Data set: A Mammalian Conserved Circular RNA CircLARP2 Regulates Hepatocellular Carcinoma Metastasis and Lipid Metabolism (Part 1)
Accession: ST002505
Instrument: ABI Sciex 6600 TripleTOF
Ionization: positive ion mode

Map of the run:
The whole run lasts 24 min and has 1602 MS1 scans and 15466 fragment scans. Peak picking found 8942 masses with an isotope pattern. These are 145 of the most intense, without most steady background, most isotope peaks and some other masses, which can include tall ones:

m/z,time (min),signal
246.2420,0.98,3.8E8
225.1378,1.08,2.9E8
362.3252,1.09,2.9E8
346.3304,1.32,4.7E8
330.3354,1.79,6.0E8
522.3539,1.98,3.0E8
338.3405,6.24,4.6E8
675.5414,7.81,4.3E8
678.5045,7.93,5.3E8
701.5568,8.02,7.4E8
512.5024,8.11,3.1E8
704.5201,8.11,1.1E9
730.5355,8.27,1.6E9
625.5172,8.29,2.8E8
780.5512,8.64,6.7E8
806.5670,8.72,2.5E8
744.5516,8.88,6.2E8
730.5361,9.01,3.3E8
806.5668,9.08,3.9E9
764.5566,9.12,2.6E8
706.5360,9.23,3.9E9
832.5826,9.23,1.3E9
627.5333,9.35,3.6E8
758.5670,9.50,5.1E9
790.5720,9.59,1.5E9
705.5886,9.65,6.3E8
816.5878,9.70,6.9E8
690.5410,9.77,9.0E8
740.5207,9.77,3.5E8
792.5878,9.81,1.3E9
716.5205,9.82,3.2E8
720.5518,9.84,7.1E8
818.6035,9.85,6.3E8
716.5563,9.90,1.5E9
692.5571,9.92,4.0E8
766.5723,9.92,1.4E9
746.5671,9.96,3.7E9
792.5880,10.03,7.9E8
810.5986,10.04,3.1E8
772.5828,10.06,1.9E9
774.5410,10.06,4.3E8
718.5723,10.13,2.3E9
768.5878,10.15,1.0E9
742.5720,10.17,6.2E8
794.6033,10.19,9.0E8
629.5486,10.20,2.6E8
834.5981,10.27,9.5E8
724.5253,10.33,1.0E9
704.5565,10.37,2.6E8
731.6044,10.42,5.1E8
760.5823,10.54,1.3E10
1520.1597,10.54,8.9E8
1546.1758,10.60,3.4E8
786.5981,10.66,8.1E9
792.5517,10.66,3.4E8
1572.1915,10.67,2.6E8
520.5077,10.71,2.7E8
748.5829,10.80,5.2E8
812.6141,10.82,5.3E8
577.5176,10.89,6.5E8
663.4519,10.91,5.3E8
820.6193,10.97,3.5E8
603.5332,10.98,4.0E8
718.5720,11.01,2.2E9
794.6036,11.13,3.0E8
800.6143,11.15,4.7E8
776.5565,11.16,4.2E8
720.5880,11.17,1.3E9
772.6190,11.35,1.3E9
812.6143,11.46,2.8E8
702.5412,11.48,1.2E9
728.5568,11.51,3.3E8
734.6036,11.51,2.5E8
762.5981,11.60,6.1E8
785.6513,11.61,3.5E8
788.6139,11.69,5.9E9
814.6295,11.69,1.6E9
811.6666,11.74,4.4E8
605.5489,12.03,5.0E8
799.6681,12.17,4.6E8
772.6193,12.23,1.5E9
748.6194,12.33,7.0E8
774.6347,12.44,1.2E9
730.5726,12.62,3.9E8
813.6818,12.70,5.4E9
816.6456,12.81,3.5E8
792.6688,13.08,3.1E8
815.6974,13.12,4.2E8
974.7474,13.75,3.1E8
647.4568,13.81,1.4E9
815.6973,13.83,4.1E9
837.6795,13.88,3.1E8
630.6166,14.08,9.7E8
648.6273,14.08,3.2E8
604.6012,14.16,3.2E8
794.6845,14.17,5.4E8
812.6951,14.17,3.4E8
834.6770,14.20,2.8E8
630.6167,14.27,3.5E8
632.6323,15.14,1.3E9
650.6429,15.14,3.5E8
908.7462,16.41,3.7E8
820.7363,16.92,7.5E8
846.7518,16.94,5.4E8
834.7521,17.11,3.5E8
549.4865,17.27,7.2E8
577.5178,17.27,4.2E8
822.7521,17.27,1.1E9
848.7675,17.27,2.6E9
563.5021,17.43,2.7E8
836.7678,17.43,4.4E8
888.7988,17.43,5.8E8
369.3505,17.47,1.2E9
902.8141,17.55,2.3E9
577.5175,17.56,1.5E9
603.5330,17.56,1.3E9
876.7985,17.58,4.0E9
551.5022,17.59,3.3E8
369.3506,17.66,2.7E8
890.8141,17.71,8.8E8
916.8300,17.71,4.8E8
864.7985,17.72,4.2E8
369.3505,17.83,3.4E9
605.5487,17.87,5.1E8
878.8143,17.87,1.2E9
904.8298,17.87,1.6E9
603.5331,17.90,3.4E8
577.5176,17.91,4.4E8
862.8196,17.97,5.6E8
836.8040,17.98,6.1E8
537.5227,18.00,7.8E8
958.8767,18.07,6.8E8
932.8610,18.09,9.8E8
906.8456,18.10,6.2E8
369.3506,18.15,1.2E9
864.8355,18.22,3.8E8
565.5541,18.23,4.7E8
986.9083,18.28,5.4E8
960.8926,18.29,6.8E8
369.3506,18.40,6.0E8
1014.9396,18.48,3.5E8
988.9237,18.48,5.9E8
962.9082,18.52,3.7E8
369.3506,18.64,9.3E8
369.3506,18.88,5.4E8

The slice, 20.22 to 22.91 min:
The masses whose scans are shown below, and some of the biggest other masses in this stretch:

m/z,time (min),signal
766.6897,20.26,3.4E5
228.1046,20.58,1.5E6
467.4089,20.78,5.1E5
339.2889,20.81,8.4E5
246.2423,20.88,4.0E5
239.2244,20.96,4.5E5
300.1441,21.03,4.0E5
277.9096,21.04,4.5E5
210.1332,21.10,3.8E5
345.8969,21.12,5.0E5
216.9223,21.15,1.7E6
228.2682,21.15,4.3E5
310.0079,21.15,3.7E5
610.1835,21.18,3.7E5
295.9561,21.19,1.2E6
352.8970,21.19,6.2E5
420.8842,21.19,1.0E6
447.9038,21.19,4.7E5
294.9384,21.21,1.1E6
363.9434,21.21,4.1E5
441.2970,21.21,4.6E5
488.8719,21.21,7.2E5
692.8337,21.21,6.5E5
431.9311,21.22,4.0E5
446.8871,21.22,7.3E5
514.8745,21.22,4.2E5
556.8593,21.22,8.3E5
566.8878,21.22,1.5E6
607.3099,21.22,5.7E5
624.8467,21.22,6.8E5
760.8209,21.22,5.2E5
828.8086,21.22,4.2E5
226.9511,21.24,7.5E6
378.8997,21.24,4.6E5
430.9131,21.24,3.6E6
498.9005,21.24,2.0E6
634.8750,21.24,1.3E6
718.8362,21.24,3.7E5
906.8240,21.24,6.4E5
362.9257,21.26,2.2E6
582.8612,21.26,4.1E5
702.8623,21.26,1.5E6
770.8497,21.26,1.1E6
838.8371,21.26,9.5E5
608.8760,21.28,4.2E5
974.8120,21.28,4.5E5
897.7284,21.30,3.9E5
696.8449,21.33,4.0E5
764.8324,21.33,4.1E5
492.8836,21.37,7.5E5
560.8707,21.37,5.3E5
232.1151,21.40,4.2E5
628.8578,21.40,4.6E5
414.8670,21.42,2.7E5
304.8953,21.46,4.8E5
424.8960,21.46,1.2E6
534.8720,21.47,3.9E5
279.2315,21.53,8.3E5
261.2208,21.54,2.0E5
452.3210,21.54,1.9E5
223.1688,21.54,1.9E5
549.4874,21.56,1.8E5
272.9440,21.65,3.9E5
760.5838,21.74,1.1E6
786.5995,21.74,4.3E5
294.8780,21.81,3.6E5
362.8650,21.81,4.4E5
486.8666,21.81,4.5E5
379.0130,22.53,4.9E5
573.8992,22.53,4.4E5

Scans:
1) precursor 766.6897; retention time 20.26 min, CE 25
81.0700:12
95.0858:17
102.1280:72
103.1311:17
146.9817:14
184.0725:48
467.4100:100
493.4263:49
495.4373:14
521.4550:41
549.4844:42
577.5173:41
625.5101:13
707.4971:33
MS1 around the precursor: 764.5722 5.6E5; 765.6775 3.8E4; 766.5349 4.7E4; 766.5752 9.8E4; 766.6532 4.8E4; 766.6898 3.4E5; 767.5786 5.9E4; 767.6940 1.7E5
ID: Precursor ion composition C47H92NO6+; no structure assigned.
Peak assignments: 521.4550 C33H61O4+; 493.4263 C31H57O4+; 467.4100 C29H55O4+; 102.1280 C6H16N+; 95.0858 C7H11+; 81.0700 C6H9+

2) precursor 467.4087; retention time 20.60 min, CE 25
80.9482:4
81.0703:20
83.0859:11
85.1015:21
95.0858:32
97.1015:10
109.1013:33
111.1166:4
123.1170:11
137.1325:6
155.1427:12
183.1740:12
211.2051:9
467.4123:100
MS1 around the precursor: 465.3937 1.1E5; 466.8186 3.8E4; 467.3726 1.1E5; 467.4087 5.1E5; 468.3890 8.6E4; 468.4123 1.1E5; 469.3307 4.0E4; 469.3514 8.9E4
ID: Tentative composition C29H55O4+.
Peak assignments: 467.4123 C29H55O4+ precursor; 211.2051 C14H27O+; 183.1740 C12H23O+; 155.1427 C10H19O+; 137.1325 C10H17+; 123.1170 C9H15+; 111.1166 C8H15+; 109.1013 C8H13+; 97.1015 C7H13+; 95.0858 C7H11+; 85.1015 C6H13+; 83.0859 C6H11+; 81.0703 C6H9+

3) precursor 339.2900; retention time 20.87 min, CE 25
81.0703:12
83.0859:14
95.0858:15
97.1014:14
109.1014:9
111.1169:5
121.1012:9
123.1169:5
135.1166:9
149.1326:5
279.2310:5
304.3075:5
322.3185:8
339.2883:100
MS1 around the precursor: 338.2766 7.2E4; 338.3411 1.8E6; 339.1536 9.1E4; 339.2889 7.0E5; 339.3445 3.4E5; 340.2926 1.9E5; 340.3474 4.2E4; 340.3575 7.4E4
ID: Ion C21H39O3+, likely [M+H-H2O]+ of C21H40O4; structure open. Class: Glycerolipids.
Peak assignments: 339.2883 C21H39O3+ precursor; 279.2310 C18H31O2+ (C3H8O lost); 149.1326 C11H17+ (C10H22O3 lost); 135.1166 C10H15+; 123.1169 C9H15+; 121.1012 C9H13+; 111.1169 C8H15+; 109.1014 C8H13+; 97.1014 C7H13+; 95.0858 C7H11+; 83.0859 C6H11+; 81.0703 C6H9+

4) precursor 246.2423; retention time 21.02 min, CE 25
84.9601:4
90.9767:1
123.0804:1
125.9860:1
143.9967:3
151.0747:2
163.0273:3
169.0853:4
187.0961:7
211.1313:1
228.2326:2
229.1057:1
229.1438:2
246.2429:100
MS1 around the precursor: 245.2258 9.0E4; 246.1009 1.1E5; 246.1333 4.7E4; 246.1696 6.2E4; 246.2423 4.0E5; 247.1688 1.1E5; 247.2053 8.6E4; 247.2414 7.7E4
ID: Tentative composition C14H32NO2+. This spectrum alone may not be enough to confirm it.

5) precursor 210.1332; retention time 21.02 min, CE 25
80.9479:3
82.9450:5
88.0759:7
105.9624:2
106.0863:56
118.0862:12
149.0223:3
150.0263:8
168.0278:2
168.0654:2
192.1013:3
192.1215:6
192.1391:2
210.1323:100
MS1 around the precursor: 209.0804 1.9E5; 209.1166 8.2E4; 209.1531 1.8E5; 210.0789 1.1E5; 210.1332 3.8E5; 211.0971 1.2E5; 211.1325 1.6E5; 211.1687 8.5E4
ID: [M+H]+ of C8H19NO5; best candidate, uncertain: bis-tris, OCCN(CCO)C(CO)(CO)CO.
Peak assignments: 210.1323 C8H20NO5+ precursor; 118.0862 C5H12NO2+ (C3H8O3 lost); 106.0863 C4H12NO2+ (C4H8O3 lost); 88.0759 C4H10NO+ (C4H10O4 lost)
Ranked candidates for C8H19NO5 [M+H]+: bis-tris, OCCN(CCO)C(CO)(CO)CO, p=0.67; OCCN(CCO)CC(O)C(O)CO (in silico), p=0.03; other, p=0.30

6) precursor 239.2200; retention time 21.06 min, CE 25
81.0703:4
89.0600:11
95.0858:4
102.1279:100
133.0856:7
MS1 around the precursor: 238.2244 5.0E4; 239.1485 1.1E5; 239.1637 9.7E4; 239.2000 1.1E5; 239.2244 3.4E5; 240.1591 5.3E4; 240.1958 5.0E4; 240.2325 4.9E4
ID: Small ions: 102.1279 C6H16N+. Formula: undetermined. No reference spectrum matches.

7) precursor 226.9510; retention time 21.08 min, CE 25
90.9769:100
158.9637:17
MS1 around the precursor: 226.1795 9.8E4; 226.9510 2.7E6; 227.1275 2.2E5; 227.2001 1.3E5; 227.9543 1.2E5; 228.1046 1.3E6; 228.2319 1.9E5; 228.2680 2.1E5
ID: Reads as salt cluster ion.

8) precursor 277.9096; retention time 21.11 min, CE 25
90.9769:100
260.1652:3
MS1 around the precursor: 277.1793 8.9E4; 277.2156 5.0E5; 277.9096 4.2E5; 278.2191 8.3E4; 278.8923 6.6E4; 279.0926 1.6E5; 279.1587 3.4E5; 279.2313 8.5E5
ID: Reads as inorganic or metal-containing ion.

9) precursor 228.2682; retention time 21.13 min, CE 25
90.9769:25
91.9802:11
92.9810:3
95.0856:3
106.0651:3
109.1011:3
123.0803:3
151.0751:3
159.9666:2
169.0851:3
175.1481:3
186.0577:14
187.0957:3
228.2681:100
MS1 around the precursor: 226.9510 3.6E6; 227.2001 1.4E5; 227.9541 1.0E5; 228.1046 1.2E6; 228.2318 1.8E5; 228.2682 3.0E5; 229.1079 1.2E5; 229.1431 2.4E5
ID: Tentative composition C15H34N+. This spectrum alone may not be enough to confirm it. The spectrum may be mixed.

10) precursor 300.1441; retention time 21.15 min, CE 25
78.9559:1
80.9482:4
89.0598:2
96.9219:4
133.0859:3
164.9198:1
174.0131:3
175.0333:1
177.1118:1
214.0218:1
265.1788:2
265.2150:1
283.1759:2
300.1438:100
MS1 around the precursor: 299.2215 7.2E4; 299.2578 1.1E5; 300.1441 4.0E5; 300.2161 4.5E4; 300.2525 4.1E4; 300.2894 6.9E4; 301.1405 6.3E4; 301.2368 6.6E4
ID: Small ions: 133.0859 C6H13O3+, 89.0598 C4H9O2+. Possible markers: 133.0859 (polyethylene glycol unit), 89.0598 (polyethylene glycol unit). Formula: undetermined. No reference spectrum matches.

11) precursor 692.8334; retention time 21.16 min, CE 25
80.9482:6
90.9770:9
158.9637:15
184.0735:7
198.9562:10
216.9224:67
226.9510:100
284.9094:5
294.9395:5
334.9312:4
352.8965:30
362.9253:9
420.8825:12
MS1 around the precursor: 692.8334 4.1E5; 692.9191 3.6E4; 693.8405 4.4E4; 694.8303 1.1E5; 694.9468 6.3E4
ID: Reads as inorganic or metal-containing ion.

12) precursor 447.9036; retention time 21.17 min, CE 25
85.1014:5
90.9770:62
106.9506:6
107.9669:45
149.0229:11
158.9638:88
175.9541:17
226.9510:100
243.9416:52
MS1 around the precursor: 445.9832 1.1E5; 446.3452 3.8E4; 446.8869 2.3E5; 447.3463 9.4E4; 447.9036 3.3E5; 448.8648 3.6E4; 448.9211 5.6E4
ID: Reads as inorganic or metal-containing ion.

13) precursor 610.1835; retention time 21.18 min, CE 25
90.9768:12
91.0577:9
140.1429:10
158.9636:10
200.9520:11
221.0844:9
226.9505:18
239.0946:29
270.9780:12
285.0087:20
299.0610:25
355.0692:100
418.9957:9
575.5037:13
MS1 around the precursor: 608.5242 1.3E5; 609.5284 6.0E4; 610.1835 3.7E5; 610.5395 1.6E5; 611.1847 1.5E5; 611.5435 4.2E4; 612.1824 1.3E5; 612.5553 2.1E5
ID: Reads as siloxane background ion. This scan alone may not settle the call.

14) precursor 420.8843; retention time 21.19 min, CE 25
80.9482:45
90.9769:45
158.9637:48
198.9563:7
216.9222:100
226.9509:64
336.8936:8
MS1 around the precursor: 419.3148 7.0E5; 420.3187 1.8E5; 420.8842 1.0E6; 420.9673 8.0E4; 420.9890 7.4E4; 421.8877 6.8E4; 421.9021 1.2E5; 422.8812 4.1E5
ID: Reads as inorganic or metal-containing ion.

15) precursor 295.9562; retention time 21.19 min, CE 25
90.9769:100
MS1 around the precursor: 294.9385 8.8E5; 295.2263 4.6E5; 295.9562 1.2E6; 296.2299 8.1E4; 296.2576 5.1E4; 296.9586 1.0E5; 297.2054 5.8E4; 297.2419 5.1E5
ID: Reads as inorganic or metal-containing ion.

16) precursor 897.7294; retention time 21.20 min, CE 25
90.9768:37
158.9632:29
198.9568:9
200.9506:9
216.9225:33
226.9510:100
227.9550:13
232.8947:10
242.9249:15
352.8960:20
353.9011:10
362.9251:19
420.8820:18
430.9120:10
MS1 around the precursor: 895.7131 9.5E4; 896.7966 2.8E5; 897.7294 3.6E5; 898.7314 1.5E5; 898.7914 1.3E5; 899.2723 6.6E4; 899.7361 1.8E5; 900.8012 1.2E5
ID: Ion formula C55H102KO6+; adduct and structure open. This ion alone may not settle the call. Much of the strong signal is not assigned to this ion.

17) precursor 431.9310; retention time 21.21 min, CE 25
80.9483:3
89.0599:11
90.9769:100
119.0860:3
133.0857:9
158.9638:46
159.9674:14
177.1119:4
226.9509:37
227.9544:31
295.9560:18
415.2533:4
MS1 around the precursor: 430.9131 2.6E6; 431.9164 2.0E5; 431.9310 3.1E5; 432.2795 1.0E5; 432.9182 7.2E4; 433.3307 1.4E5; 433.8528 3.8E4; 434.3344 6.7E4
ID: Reads as inorganic or metal-containing ion.

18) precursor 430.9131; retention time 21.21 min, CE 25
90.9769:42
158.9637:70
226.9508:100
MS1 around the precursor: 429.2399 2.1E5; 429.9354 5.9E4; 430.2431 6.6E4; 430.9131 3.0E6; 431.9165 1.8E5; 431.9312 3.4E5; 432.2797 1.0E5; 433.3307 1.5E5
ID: Reads as salt cluster ion.

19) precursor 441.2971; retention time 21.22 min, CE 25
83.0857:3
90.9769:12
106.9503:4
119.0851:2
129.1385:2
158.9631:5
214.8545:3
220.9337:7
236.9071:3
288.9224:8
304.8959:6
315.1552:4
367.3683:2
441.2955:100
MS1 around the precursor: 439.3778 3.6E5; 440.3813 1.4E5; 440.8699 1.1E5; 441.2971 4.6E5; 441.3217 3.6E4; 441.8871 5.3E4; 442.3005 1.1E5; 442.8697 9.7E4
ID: Ion formula C26H42NaO4+; adduct and structure open. This ion alone may not settle the call.

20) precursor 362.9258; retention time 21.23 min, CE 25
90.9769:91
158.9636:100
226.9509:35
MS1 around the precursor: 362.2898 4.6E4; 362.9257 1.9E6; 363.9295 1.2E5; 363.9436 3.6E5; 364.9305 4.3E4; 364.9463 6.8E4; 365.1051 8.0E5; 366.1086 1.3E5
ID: Reads as salt cluster ion.

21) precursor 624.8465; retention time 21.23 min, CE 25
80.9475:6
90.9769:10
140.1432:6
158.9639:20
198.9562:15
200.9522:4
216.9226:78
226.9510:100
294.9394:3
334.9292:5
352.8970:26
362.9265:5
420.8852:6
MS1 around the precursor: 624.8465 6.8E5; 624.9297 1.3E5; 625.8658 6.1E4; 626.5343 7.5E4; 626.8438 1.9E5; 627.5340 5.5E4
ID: Reads as inorganic or metal-containing ion.

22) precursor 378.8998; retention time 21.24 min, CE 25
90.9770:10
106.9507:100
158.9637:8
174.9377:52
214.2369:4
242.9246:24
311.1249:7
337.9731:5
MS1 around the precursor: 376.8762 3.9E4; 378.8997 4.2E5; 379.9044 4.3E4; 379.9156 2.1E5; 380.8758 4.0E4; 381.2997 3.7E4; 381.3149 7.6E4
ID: Reads as inorganic or metal-containing ion.

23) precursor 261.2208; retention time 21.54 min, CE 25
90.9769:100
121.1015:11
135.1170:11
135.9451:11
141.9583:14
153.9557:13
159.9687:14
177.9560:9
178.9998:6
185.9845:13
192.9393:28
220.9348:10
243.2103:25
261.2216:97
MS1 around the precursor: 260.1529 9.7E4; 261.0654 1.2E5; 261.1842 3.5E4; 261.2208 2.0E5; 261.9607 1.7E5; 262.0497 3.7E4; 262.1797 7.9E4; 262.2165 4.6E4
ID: Ion formula C18H29O+; adduct and structure open. May be an in-source fragment. Much of the strong signal is not assigned to this ion.

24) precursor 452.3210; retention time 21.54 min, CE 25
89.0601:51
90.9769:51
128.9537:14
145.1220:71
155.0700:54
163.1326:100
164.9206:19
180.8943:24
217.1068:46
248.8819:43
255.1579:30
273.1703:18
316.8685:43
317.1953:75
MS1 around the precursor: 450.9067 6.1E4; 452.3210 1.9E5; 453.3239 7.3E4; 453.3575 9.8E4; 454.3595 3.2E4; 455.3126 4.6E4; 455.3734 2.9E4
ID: [M+NH4]+ of C22H42O8; probably Bis[2-(2-butoxyethoxy)ethyl] hexandioate, CCCCOCCOCCOC(=O)CCCCC(=O)OCCOCCOCCCC or a near isomer. Much of the strong signal is not assigned to this ion.

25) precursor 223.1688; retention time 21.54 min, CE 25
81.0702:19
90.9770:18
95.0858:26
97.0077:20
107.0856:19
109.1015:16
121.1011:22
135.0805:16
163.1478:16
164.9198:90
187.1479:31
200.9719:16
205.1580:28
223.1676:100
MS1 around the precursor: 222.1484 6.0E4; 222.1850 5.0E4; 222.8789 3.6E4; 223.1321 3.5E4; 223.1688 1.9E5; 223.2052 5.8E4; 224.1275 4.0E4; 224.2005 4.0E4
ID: Precursor loses H2O to 205.1580, 2 H2O to 187.1479, C2H4O2 to 163.1478. Small ions: 163.1478 C12H19+, 135.0805 C9H11O+, 121.1011 C9H13+, 109.1015 C8H13+, 107.0856 C8H11+, 95.0858 C7H11+, 81.0702 C6H9+. Formula: undetermined. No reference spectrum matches.

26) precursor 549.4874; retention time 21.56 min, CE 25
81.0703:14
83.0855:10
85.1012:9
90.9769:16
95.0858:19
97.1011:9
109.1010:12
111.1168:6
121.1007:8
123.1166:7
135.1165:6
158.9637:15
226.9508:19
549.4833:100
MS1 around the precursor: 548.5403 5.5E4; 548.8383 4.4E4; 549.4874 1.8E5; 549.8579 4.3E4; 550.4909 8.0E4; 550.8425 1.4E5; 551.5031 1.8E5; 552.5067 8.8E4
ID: Small ions: 135.1165 C10H15+, 123.1166 C9H15+, 121.1007 C9H13+, 111.1168 C8H15+, 109.1010 C8H13+, 97.1011 C7H13+, 95.0858 C7H11+, 85.1012 C6H13+, 83.0855 C6H11+, 81.0703 C6H9+. Formula: undetermined. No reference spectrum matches.

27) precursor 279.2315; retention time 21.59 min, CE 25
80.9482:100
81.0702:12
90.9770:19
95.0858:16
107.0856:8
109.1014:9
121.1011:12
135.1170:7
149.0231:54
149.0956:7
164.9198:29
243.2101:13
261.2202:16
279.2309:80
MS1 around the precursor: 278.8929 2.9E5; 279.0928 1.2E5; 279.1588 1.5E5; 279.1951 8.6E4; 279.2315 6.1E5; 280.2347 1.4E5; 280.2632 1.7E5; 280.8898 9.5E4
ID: Ion formula C18H31O2+; adduct and structure open. The spectrum may be mixed.

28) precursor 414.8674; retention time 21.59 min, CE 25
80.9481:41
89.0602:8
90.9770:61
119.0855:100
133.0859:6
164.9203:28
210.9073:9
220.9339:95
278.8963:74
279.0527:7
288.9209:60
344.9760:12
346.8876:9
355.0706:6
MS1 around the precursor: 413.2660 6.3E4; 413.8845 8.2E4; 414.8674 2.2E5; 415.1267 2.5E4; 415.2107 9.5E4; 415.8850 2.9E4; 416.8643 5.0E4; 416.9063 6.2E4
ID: Reads as inorganic or metal-containing ion.

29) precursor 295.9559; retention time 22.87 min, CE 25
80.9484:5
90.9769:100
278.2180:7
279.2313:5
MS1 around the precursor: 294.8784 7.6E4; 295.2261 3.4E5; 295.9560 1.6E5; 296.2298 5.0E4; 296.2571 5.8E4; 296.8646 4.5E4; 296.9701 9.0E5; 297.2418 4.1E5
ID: Reads as inorganic or metal-containing ion.

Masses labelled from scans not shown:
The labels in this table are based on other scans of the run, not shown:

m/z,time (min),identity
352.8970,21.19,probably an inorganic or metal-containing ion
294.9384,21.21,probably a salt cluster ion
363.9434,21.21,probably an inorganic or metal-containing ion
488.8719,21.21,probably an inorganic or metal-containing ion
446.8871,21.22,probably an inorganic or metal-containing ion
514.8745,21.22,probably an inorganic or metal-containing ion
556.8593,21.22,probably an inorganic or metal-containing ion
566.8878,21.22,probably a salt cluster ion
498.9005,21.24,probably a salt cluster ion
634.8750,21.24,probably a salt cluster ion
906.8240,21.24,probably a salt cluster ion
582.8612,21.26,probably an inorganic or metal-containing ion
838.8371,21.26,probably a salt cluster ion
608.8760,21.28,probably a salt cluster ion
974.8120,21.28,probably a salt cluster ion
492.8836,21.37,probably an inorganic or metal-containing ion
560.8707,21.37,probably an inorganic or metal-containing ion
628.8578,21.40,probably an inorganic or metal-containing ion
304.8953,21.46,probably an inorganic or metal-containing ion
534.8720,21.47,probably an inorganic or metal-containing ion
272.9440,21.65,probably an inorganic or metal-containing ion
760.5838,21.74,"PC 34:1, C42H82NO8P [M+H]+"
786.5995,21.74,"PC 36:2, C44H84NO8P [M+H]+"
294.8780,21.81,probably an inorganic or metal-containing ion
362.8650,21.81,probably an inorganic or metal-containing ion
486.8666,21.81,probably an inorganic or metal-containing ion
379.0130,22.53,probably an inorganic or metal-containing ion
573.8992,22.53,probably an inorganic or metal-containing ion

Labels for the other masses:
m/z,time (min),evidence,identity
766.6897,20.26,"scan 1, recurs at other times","C47H92NO6+ (perhaps background, or a peak's tail)"
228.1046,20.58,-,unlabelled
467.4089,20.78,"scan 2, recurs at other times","tentatively C29H55O4+ (perhaps background, or a peak's tail)"
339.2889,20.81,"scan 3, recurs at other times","probably C21H40O4 [M+H-H2O]+ (perhaps background, or a peak's tail)"
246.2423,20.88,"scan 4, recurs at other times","tentatively C14H32NO2+ (perhaps background, or a peak's tail)"
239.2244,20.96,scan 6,unlabelled
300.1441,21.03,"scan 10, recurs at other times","unlabelled (perhaps background, or a peak's tail)"
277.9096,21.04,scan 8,probably an inorganic or metal-containing ion
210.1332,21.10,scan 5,"tentatively bis-tris, C8H19NO5 [M+H]+, usually a lab contaminant"
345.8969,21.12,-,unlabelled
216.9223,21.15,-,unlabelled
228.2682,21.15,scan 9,tentatively C15H34N+ (the spectrum may be mixed)
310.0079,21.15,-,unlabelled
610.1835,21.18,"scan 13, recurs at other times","probably a siloxane background ion (perhaps background, or a peak's tail)"
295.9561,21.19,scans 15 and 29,probably an inorganic or metal-containing ion
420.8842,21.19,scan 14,probably an inorganic or metal-containing ion
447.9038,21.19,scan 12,probably an inorganic or metal-containing ion
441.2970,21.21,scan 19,probably C26H42NaO4+
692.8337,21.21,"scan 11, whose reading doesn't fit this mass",unlabelled
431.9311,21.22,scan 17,probably an inorganic or metal-containing ion
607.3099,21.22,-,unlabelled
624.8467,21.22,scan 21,probably an inorganic or metal-containing ion
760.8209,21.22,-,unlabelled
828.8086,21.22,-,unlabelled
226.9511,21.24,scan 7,probably a salt cluster ion
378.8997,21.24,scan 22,probably an inorganic or metal-containing ion
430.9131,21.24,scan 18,probably a salt cluster ion
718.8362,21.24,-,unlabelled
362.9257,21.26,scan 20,probably a salt cluster ion
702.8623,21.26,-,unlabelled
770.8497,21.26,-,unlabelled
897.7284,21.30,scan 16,probably C55H102KO6+ (the spectrum may be mixed)
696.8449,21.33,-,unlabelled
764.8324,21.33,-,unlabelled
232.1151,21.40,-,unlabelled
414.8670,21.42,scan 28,probably an inorganic or metal-containing ion
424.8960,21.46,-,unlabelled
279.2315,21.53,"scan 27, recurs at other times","probably C18H31O2+ (the spectrum may be mixed) (perhaps background, or a peak's tail)"
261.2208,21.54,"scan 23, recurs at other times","probably C18H29O+ (the spectrum may be mixed) (perhaps background, or a peak's tail)"
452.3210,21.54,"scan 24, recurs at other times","likely Bis[2-(2-butoxyethoxy)ethyl] hexandioate or an isomer, C22H42O8 [M+NH4]+ (the spectrum may be mixed), usually a lab contaminant (perhaps background, or a peak's tail)"
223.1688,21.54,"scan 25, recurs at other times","unlabelled (perhaps background, or a peak's tail)"
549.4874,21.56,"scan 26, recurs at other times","unlabelled (perhaps background, or a peak's tail)"